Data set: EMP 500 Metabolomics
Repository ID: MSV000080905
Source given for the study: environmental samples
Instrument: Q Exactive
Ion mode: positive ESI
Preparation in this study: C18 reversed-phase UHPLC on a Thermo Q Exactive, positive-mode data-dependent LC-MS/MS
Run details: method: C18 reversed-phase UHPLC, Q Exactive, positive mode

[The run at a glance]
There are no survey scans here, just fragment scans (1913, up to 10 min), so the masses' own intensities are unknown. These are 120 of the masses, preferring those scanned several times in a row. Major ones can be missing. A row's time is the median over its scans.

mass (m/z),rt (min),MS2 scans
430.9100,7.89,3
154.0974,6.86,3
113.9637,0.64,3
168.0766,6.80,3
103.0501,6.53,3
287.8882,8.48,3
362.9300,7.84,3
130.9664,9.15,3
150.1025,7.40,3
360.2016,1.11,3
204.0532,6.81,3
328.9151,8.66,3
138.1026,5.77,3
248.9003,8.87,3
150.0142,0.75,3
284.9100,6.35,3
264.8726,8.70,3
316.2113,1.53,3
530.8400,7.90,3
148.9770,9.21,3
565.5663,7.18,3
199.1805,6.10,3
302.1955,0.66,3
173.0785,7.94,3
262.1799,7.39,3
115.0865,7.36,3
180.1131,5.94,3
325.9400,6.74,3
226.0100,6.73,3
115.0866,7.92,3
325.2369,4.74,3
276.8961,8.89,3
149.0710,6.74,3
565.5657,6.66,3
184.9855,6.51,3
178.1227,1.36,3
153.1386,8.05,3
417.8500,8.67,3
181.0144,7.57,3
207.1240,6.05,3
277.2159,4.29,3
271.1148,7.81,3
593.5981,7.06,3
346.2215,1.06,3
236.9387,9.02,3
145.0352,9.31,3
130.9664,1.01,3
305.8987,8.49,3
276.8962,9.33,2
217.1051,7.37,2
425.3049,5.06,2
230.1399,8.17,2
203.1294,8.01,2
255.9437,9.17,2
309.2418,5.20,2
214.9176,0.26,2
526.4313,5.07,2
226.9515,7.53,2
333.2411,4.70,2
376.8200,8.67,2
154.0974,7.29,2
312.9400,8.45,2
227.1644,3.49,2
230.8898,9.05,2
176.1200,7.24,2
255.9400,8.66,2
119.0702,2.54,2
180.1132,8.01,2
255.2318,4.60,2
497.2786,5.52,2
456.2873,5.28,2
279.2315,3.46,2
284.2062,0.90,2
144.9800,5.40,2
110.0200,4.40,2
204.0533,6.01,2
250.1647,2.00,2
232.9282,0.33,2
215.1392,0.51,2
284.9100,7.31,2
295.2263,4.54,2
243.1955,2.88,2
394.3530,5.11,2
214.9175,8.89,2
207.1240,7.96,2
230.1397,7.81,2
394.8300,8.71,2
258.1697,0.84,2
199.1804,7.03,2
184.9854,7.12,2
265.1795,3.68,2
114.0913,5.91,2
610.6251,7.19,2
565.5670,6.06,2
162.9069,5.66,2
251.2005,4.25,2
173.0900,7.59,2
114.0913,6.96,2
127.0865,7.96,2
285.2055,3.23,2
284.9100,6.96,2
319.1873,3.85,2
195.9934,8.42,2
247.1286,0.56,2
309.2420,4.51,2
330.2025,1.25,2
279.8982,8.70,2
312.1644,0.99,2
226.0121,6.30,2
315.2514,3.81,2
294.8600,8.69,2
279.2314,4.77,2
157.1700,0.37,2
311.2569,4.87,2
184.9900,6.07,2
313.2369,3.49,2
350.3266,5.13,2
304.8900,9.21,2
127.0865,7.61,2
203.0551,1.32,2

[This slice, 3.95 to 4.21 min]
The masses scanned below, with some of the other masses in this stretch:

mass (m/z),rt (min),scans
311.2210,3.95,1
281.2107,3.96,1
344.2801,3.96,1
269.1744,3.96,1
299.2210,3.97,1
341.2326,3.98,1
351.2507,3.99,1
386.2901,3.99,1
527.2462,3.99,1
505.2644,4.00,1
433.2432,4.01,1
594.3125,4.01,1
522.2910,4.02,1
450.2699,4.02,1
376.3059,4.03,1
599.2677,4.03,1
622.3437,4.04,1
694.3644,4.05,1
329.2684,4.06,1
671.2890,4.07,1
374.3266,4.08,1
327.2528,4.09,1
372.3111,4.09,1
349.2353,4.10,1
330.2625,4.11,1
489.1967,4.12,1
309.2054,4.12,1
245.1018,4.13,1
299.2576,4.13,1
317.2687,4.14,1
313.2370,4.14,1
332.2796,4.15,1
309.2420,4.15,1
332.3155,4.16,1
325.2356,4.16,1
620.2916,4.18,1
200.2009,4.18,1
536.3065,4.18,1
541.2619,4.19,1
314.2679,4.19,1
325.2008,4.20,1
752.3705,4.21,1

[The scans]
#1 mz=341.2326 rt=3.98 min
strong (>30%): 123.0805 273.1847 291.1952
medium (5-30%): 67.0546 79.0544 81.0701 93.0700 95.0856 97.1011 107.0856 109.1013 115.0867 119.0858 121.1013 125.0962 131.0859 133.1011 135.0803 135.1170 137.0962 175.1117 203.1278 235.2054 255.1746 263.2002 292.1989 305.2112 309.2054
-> Ion formula probably C19H33O5+. This scan alone may not settle the call.
Peaks:
- m/z 309.2054 C18H29O4+ (CH4O lost)
- m/z 305.2112 C19H29O3+ (2 H2O lost)
- m/z 291.1952 C18H27O3+
- m/z 273.1847 C18H25O2+
- m/z 263.2002 C17H27O2+ (C2H6O3 lost)
- m/z 255.1746 C18H23O+
- m/z 235.2054 C16H27O+ (C3H6O4 lost)
- m/z 203.1278 C10H19O4+ (C9H14O lost)
- m/z 175.1117 C12H15O+
- m/z 137.0962 C9H13O+
- m/z 135.1170 C10H15+
- m/z 135.0803 C9H11O+
- m/z 133.1011 C10H13+
- m/z 131.0859 C10H11+
- m/z 125.0962 C8H13O+
- m/z 123.0805 C8H11O+
- m/z 121.1013 C9H13+
- m/z 119.0858 C9H11+
- m/z 109.1013 C8H13+
- m/z 107.0856 C8H11+
- m/z 97.1011 C7H13+
- m/z 95.0856 C7H11+
- m/z 93.0700 C7H9+
- m/z 81.0701 C6H9+
- m/z 79.0544 C6H7+
- m/z 67.0546 C5H7+

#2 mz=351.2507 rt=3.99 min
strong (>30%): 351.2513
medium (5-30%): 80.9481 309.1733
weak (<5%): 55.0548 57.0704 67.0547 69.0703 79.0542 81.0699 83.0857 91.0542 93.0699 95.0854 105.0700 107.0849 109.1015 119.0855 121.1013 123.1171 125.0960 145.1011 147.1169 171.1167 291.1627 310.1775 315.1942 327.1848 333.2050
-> The ion is C21H35O4+. This scan alone may not settle the call.

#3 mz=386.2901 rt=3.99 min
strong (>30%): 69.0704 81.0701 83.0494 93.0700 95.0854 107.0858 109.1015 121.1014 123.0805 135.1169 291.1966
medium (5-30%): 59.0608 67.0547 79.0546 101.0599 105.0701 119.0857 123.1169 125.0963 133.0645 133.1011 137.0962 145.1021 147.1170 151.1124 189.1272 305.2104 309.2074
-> Ion formula probably C21H40NO5+.
Peaks:
- m/z 309.2074 C18H29O4+
- m/z 305.2104 C19H29O3+
- m/z 291.1966 C18H27O3+
- m/z 189.1272 C13H17O+
- m/z 151.1124 C10H15O+
- m/z 147.1170 C11H15+
- m/z 145.1021 C11H13+
- m/z 137.0962 C9H13O+
- m/z 135.1169 C10H15+
- m/z 133.1011 C10H13+
- m/z 133.0645 C9H9O+
- m/z 125.0963 C8H13O+
- m/z 123.1169 C9H15+
- m/z 123.0805 C8H11O+
- m/z 121.1014 C9H13+
- m/z 119.0857 C9H11+
- m/z 109.1015 C8H13+
- m/z 107.0858 C8H11+
- m/z 105.0701 C8H9+
- m/z 101.0599 C5H9O2+
- m/z 95.0854 C7H11+
- m/z 93.0700 C7H9+
- m/z 83.0494 C5H7O+
- m/z 81.0701 C6H9+
- m/z 79.0546 C6H7+
- m/z 69.0704 C5H9+
- m/z 67.0547 C5H7+

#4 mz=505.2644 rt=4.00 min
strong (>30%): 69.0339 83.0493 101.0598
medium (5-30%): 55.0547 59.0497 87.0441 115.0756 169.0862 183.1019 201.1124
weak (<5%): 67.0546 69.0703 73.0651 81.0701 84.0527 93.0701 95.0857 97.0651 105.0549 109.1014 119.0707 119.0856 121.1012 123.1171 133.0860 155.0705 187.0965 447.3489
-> The ion is C24H41O11+. Likely class: Carboxylic acids and derivatives.
Peaks:
- m/z 201.1124 C10H17O4+
- m/z 183.1019 C10H15O3+
- m/z 169.0862 C9H13O3+
- m/z 119.0707 C5H11O3+
- m/z 115.0756 C6H11O2+
- m/z 101.0598 C5H9O2+
- m/z 87.0441 C4H7O2+
- m/z 83.0493 C5H7O+
- m/z 81.0701 C6H9+
- m/z 69.0339 C4H5O+
- m/z 59.0497 C3H7O+
- m/z 55.0547 C4H7+

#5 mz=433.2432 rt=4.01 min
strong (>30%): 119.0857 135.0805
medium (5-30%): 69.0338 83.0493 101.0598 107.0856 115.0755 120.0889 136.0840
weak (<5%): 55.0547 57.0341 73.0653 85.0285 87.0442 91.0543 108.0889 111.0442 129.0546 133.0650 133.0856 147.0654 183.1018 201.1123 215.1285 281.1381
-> The ion is C21H37O9+. This scan alone may not settle the call.
Peaks:
- m/z 135.0805 C9H11O+
- m/z 129.0546 C6H9O3+
- m/z 119.0857 C9H11+
- m/z 115.0755 C6H11O2+
- m/z 107.0856 C8H11+
- m/z 101.0598 C5H9O2+
- m/z 83.0493 C5H7O+
- m/z 69.0338 C4H5O+

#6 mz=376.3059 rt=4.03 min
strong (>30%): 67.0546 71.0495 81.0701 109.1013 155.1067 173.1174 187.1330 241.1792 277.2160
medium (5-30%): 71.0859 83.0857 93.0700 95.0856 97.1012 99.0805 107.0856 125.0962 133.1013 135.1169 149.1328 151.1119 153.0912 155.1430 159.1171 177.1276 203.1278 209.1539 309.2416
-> Ion C20H42NO5+, likely [M+NH4]+ of C20H38O5; structure open. Likely class: Fatty Acyls.
Peaks:
- m/z 309.2416 C19H33O3+
- m/z 277.2160 C18H29O2+
- m/z 203.1278 C10H19O4+ (C10H23NO lost)
- m/z 187.1330 C10H19O3+ (C10H23NO2 lost)
- m/z 177.1276 C12H17O+
- m/z 173.1174 C9H17O3+
- m/z 159.1171 C12H15+
- m/z 155.1430 C10H19O+
- m/z 155.1067 C9H15O2+
- m/z 153.0912 C9H13O2+
- m/z 151.1119 C10H15O+
- m/z 149.1328 C11H17+
- m/z 135.1169 C10H15+
- m/z 133.1013 C10H13+
- m/z 125.0962 C8H13O+
- m/z 109.1013 C8H13+
- m/z 107.0856 C8H11+
- m/z 99.0805 C6H11O+
- m/z 97.1012 C7H13+
- m/z 95.0856 C7H11+
- m/z 93.0700 C7H9+
- m/z 83.0857 C6H11+
- m/z 81.0701 C6H9+
- m/z 71.0859 C5H11+
- m/z 71.0495 C4H7O+
- m/z 67.0546 C5H7+

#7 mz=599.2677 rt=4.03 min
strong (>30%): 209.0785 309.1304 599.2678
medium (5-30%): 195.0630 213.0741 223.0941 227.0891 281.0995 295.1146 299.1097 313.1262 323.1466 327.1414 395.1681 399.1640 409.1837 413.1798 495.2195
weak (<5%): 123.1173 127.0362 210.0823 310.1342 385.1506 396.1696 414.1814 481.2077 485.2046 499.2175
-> Ion C27H44NaO13+, likely [M+Na]+ of C27H44O13; structure open.
Peaks:
- m/z 599.2678 precursor
- m/z 495.2195 C23H36NaO10+ (C4H8O3 lost)
- m/z 485.2046 C23H33O11+
- m/z 409.1837 C19H30NaO8+ (C8H14O5 lost)
- m/z 395.1681 C18H28NaO8+
- m/z 385.1506 C18H25O9+
- m/z 327.1414 C14H24NaO7+
- m/z 323.1466 C15H24NaO6+
- m/z 313.1262 C13H22NaO7+
- m/z 309.1304 C14H22NaO6+
- m/z 299.1097 C12H20NaO7+
- m/z 295.1146 C13H20NaO6+
- m/z 281.0995 C12H18NaO6+
- m/z 227.0891 C9H16NaO5+
- m/z 223.0941 C10H16NaO4+
- m/z 213.0741 C8H14NaO5+
- m/z 209.0785 C9H14NaO4+
- m/z 195.0630 C8H12NaO4+
- m/z 123.1173 C9H15+

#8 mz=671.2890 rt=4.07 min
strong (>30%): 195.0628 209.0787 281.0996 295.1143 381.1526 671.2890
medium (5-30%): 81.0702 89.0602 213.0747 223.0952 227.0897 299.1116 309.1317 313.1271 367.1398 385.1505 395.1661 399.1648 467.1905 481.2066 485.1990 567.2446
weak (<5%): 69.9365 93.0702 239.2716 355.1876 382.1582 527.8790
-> Ion C30H48NaO15+, likely [M+Na]+ of C30H48O15; structure open. Likely class: Carboxylic acids and derivatives.
Peaks:
- m/z 671.2890 precursor
- m/z 485.1990 C21H34NaO11+ (C9H14O4 lost)
- m/z 395.1661 C18H28NaO8+
- m/z 385.1505 C18H25O9+
- m/z 367.1398 C18H23O8+
- m/z 355.1876 C20H28NaO4+
- m/z 309.1317 C14H22NaO6+
- m/z 295.1143 C13H20NaO6+
- m/z 281.0996 C12H18NaO6+
- m/z 227.0897 C9H16NaO5+
- m/z 223.0952 C10H16NaO4+
- m/z 213.0747 C8H14NaO5+
- m/z 209.0787 C9H14NaO4+
- m/z 195.0628 C8H12NaO4+
- m/z 93.0702 C7H9+
- m/z 89.0602 C4H9O2+
- m/z 81.0702 C6H9+

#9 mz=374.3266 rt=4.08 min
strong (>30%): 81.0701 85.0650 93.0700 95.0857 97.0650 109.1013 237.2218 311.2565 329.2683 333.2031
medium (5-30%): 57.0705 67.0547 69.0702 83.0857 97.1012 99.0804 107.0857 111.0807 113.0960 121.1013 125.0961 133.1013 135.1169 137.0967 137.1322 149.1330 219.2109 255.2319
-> Ion C21H44NO4+, likely [M+NH4]+ of C21H40O4; structure open.
Peaks:
- m/z 329.2683 C19H37O4+ (C2H7N lost)
- m/z 255.2319 C16H31O2+ (C5H13NO2 lost)
- m/z 149.1330 C11H17+
- m/z 137.1322 C10H17+
- m/z 137.0967 C9H13O+
- m/z 135.1169 C10H15+
- m/z 133.1013 C10H13+
- m/z 125.0961 C8H13O+
- m/z 121.1013 C9H13+
- m/z 113.0960 C7H13O+
- m/z 111.0807 C7H11O+
- m/z 109.1013 C8H13+
- m/z 107.0857 C8H11+
- m/z 99.0804 C6H11O+
- m/z 97.1012 C7H13+
- m/z 97.0650 C6H9O+
- m/z 95.0857 C7H11+
- m/z 93.0700 C7H9+
- m/z 85.0650 C5H9O+
- m/z 83.0857 C6H11+
- m/z 81.0701 C6H9+
- m/z 69.0702 C5H9+
- m/z 67.0547 C5H7+
- m/z 57.0705 C4H9+

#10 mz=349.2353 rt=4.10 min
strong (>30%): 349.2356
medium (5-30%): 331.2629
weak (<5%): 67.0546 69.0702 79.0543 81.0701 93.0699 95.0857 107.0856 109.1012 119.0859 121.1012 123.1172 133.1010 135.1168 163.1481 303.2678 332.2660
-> Ion formula probably C19H34NaO4+.

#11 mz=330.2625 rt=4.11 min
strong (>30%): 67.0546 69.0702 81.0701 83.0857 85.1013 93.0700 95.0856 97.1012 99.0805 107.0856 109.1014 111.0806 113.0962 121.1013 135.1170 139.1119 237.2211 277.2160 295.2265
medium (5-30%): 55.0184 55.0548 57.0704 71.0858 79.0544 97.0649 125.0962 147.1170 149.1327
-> Tentatively CCCCCC1OC1CC1OC1CCCCCCCC(=O)O or a related isomer (C18H32O4, [M+NH4]+).
Chance of each structure for C18H32O4 [M+NH4]+:
- CCCCCC1OC1CC1OC1CCCCCCCC(=O)O: 0.41
- something else: 0.59
Peaks:
- m/z 295.2265 C18H31O3+ (H2O + NH3 lost)
- m/z 277.2160 C18H29O2+ (2 H2O + NH3 lost)
- m/z 237.2211 C16H29O+ (C2H7NO3 lost)
- m/z 149.1327 C11H17+
- m/z 147.1170 C11H15+
- m/z 139.1119 C9H15O+ (C9H21NO3 lost)
- m/z 135.1170 C10H15+
- m/z 125.0962 C8H13O+
- m/z 121.1013 C9H13+
- m/z 113.0962 C7H13O+
- m/z 111.0806 C7H11O+
- m/z 109.1014 C8H13+
- m/z 107.0856 C8H11+
- m/z 99.0805 C6H11O+
- m/z 97.1012 C7H13+
- m/z 97.0649 C6H9O+
- m/z 95.0856 C7H11+
- m/z 93.0700 C7H9+
- m/z 85.1013 C6H13+
- m/z 83.0857 C6H11+
- m/z 81.0701 C6H9+
- m/z 79.0544 C6H7+
- m/z 71.0858 C5H11+
- m/z 69.0702 C5H9+
- m/z 67.0546 C5H7+
- m/z 57.0704 C4H9+
- m/z 55.0548 C4H7+
- m/z 55.0184 C3H3O+

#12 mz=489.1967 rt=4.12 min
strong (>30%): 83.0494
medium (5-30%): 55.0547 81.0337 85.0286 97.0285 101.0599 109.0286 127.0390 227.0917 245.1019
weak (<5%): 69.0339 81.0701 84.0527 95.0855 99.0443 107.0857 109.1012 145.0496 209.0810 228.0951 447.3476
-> The ion is C22H33O12+.
Peaks:
- m/z 245.1019 C11H17O6+
- m/z 227.0917 C11H15O5+
- m/z 127.0390 C6H7O3+
- m/z 109.0286 C6H5O2+
- m/z 101.0599 C5H9O2+
- m/z 97.0285 C5H5O2+
- m/z 85.0286 C4H5O2+
- m/z 83.0494 C5H7O+
- m/z 81.0337 C5H5O+
- m/z 69.0339 C4H5O+
- m/z 55.0547 C4H7+

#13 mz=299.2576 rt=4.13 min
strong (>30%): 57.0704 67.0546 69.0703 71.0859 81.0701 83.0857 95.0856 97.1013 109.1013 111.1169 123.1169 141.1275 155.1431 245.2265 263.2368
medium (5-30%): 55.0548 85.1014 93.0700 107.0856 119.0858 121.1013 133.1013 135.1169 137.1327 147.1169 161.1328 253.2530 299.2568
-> Ion C18H35O3+, likely [M+H]+ of C18H34O3; structure open. Likely class: Fatty Acyls.
Peaks:
- m/z 299.2568 precursor
- m/z 263.2368 C18H31O+ (2 H2O lost)
- m/z 253.2530 C17H33O+ (CH2O2 lost)
- m/z 245.2265 C18H29+ (3 H2O lost)
- m/z 161.1328 C12H17+
- m/z 155.1431 C10H19O+ (C8H16O2 lost)
- m/z 147.1169 C11H15+
- m/z 141.1275 C9H17O+ (C9H18O2 lost)
- m/z 137.1327 C10H17+ (C8H18O3 lost)
- m/z 135.1169 C10H15+
- m/z 133.1013 C10H13+
- m/z 123.1169 C9H15+ (C9H20O3 lost)
- m/z 121.1013 C9H13+
- m/z 119.0858 C9H11+
- m/z 111.1169 C8H15+ (C10H20O3 lost)
- m/z 109.1013 C8H13+ (C10H22O3 lost)
- m/z 107.0856 C8H11+
- m/z 97.1013 C7H13+
- m/z 95.0856 C7H11+
- m/z 93.0700 C7H9+
- m/z 85.1014 C6H13+
- m/z 83.0857 C6H11+
- m/z 81.0701 C6H9+
- m/z 71.0859 C5H11+
- m/z 69.0703 C5H9+
- m/z 67.0546 C5H7+
- m/z 57.0704 C4H9+
- m/z 55.0548 C4H7+

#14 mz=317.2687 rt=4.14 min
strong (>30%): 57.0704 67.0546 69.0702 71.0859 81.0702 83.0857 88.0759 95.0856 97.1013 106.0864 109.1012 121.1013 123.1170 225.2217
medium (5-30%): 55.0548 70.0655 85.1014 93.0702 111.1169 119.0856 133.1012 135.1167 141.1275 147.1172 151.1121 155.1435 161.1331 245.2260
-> By mass alone: 155.1435 C10H19O+, 111.1169 C8H15+, 109.1012 C8H13+, 106.0864 C4H12NO2+, 97.1013 C7H13+, 95.0856 C7H11+, 93.0702 C7H9+, 88.0759 C4H10NO+, 85.1014 C6H13+, 83.0857 C6H11+, 81.0702 C6H9+, 71.0859 C5H11+, 70.0655 C4H8N+, 69.0702 C5H9+, 67.0546 C5H7+, 57.0704 C4H9+, 55.0548 C4H7+. Commonly read as 70.0655 (proline immonium), though other structures fit.

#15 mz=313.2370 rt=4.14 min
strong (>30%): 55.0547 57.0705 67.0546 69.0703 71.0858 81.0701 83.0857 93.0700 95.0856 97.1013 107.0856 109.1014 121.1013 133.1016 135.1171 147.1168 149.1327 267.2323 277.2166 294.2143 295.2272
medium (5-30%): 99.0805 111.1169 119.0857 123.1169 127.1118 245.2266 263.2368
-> Elutes with scan 11, and the two masses fit one molecule, C18H32O4, as [M+NH4]+ there and [M+H]+ here. The ion is then C18H33O4+.
Peaks:
- m/z 295.2272 C18H31O3+ (H2O lost)
- m/z 277.2166 C18H29O2+ (2 H2O lost)
- m/z 149.1327 C11H17+ (C7H16O4 lost)
- m/z 147.1168 C11H15+
- m/z 135.1171 C10H15+ (C8H18O4 lost)
- m/z 133.1016 C10H13+
- m/z 123.1169 C9H15+ (C9H18O4 lost)
- m/z 121.1013 C9H13+ (C9H20O4 lost)
- m/z 119.0857 C9H11+
- m/z 111.1169 C8H15+
- m/z 109.1014 C8H13+
- m/z 107.0856 C8H11+
- m/z 99.0805 C6H11O+
- m/z 97.1013 C7H13+
- m/z 95.0856 C7H11+
- m/z 93.0700 C7H9+
- m/z 83.0857 C6H11+
- m/z 81.0701 C6H9+
- m/z 71.0858 C5H11+
- m/z 69.0703 C5H9+
- m/z 67.0546 C5H7+
- m/z 57.0705 C4H9+
- m/z 55.0547 C4H7+

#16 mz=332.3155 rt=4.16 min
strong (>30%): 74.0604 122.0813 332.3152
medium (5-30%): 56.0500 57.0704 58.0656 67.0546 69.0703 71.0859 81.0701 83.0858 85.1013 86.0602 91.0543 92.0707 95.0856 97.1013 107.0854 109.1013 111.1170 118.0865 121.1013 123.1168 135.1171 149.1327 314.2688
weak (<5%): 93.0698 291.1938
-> Ion formula probably C19H42NO3+.
Peaks:
- m/z 332.3152 precursor
- m/z 149.1327 C11H17+
- m/z 135.1171 C10H15+
- m/z 123.1168 C9H15+
- m/z 122.0813 C4H12NO3+
- m/z 121.1013 C9H13+
- m/z 118.0865 C5H12NO2+
- m/z 111.1170 C8H15+
- m/z 109.1013 C8H13+
- m/z 107.0854 C8H11+
- m/z 97.1013 C7H13+
- m/z 95.0856 C7H11+
- m/z 93.0698 C7H9+
- m/z 92.0707 C3H10NO2+
- m/z 91.0543 C7H7+
- m/z 86.0602 C4H8NO+
- m/z 85.1013 C6H13+
- m/z 83.0858 C6H11+
- m/z 81.0701 C6H9+
- m/z 74.0604 C3H8NO+
- m/z 71.0859 C5H11+
- m/z 69.0703 C5H9+
- m/z 67.0546 C5H7+
- m/z 58.0656 C3H8N+
- m/z 57.0704 C4H9+
- m/z 56.0500 C3H6N+

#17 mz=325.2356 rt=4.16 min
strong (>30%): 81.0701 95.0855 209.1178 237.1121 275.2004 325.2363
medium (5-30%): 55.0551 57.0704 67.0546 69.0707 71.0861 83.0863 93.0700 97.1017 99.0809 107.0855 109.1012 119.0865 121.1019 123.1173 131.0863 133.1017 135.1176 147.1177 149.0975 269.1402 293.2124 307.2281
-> Ion C19H33O4+, likely [M+H]+ of C19H32O4; structure open.
Peaks:
- m/z 325.2363 precursor
- m/z 307.2281 C19H31O3+ (H2O lost)
- m/z 293.2124 C18H29O3+ (CH4O lost)
- m/z 275.2004 C18H27O2+
- m/z 209.1178 C12H17O3+ (C7H16O lost)
- m/z 147.1177 C11H15+ (C8H18O4 lost)
- m/z 135.1176 C10H15+ (C9H18O4 lost)
- m/z 133.1017 C10H13+ (C9H20O4 lost)
- m/z 131.0863 C10H11+
- m/z 123.1173 C9H15+
- m/z 121.1019 C9H13+
- m/z 119.0865 C9H11+
- m/z 109.1012 C8H13+
- m/z 107.0855 C8H11+
- m/z 99.0809 C6H11O+
- m/z 97.1017 C7H13+
- m/z 95.0855 C7H11+
- m/z 93.0700 C7H9+
- m/z 83.0863 C6H11+
- m/z 81.0701 C6H9+
- m/z 71.0861 C5H11+
- m/z 69.0707 C5H9+
- m/z 67.0546 C5H7+
- m/z 57.0704 C4H9+
- m/z 55.0551 C4H7+

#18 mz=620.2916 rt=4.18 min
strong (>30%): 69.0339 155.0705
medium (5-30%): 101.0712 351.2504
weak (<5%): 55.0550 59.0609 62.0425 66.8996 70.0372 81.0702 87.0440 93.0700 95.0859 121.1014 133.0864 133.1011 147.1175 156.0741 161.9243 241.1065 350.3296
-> Ion C28H46NO14+, likely [M+NH4]+ of C28H42O14; structure open.
Peaks:
- m/z 155.0705 C8H11O3+
- m/z 69.0339 C4H5O+

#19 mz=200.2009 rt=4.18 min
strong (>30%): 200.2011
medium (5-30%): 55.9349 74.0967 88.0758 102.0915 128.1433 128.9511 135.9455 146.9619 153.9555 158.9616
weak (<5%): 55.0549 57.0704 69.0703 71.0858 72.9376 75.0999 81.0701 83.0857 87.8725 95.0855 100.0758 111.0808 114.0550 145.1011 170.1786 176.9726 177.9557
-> Ion C12H26NO+, likely [M+H]+ of C12H25NO; structure open.

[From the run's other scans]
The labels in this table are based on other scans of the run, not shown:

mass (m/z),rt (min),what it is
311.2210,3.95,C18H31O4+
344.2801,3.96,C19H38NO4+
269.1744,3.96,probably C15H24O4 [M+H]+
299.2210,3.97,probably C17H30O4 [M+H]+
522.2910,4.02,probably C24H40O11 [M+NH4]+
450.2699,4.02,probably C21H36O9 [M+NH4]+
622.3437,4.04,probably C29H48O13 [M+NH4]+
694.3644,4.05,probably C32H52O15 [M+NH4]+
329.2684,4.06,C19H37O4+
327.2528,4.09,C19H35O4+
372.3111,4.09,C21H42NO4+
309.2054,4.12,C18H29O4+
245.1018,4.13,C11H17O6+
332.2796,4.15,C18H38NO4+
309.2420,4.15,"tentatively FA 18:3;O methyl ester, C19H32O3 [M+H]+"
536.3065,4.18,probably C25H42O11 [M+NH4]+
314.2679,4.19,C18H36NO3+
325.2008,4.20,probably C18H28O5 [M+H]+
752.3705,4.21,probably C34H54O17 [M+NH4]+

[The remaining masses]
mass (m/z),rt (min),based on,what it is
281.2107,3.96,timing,probably [M+H-H2O]+ of the molecule that gives 299.2210 (C17H30O4)
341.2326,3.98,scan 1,tentatively C19H33O5+
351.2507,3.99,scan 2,probably C21H35O4+
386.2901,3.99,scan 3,tentatively C21H40NO5+
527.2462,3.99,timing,probably [M+Na]+ of the molecule that gives 522.2910 (C24H40O11)
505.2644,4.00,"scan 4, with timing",probably [M+H]+ of the molecule that gives 522.2910 (C24H40O11)
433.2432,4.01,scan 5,probably C21H37O9+
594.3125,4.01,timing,probably [M+NH4]+ of the molecule that gives 599.2677 (C27H44O13)
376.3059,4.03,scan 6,probably C20H38O5 [M+NH4]+
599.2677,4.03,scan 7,probably C27H44O13 [M+Na]+
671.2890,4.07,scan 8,probably C30H48O15 [M+Na]+
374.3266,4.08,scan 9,probably C21H40O4 [M+NH4]+
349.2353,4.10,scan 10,tentatively C19H34NaO4+
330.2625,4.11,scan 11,"tentatively CCCCCC1OC1CC1OC1CCCCCCCC(=O)O or an isomer, C18H32O4 [M+NH4]+"
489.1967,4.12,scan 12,C22H33O12+
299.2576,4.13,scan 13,probably C18H34O3 [M+H]+
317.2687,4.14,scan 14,unknown
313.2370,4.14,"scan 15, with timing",probably [M+H]+ of the molecule that gives 330.2625 (tentatively CCCCCC1OC1CC1OC1CCCCCCCC(=O)O or an isomer)
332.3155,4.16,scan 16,tentatively C19H42NO3+
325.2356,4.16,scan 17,probably C19H32O4 [M+H]+
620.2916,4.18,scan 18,probably C28H42O14 [M+NH4]+
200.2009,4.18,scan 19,probably C12H25NO [M+H]+
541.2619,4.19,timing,probably [M+Na]+ of the molecule that gives 536.3065 (C25H42O11)

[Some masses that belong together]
- At 3.97 min, 2 masses probably come from one molecule, C17H30O4: 299.2210 [M+H]+ and 281.2107 [M+H-H2O]+.
- At 4.02 min, 3 masses probably come from one molecule, C24H40O11: 522.2910 [M+NH4]+, 505.2644 [M+H]+ and 527.2462 [M+Na]+.
- At 4.03 min, 2 masses probably come from one molecule, C27H44O13: 599.2677 [M+Na]+ and 594.3125 [M+NH4]+.
- At 4.11 min, 2 masses probably come from one molecule, tentatively CCCCCC1OC1CC1OC1CCCCCCCC(=O)O or an isomer (C18H32O4): 330.2625 [M+NH4]+ and 313.2370 [M+H]+.
- At 4.18 min, 2 masses probably come from one molecule, C25H42O11: 536.3065 [M+NH4]+ and 541.2619 [M+Na]+.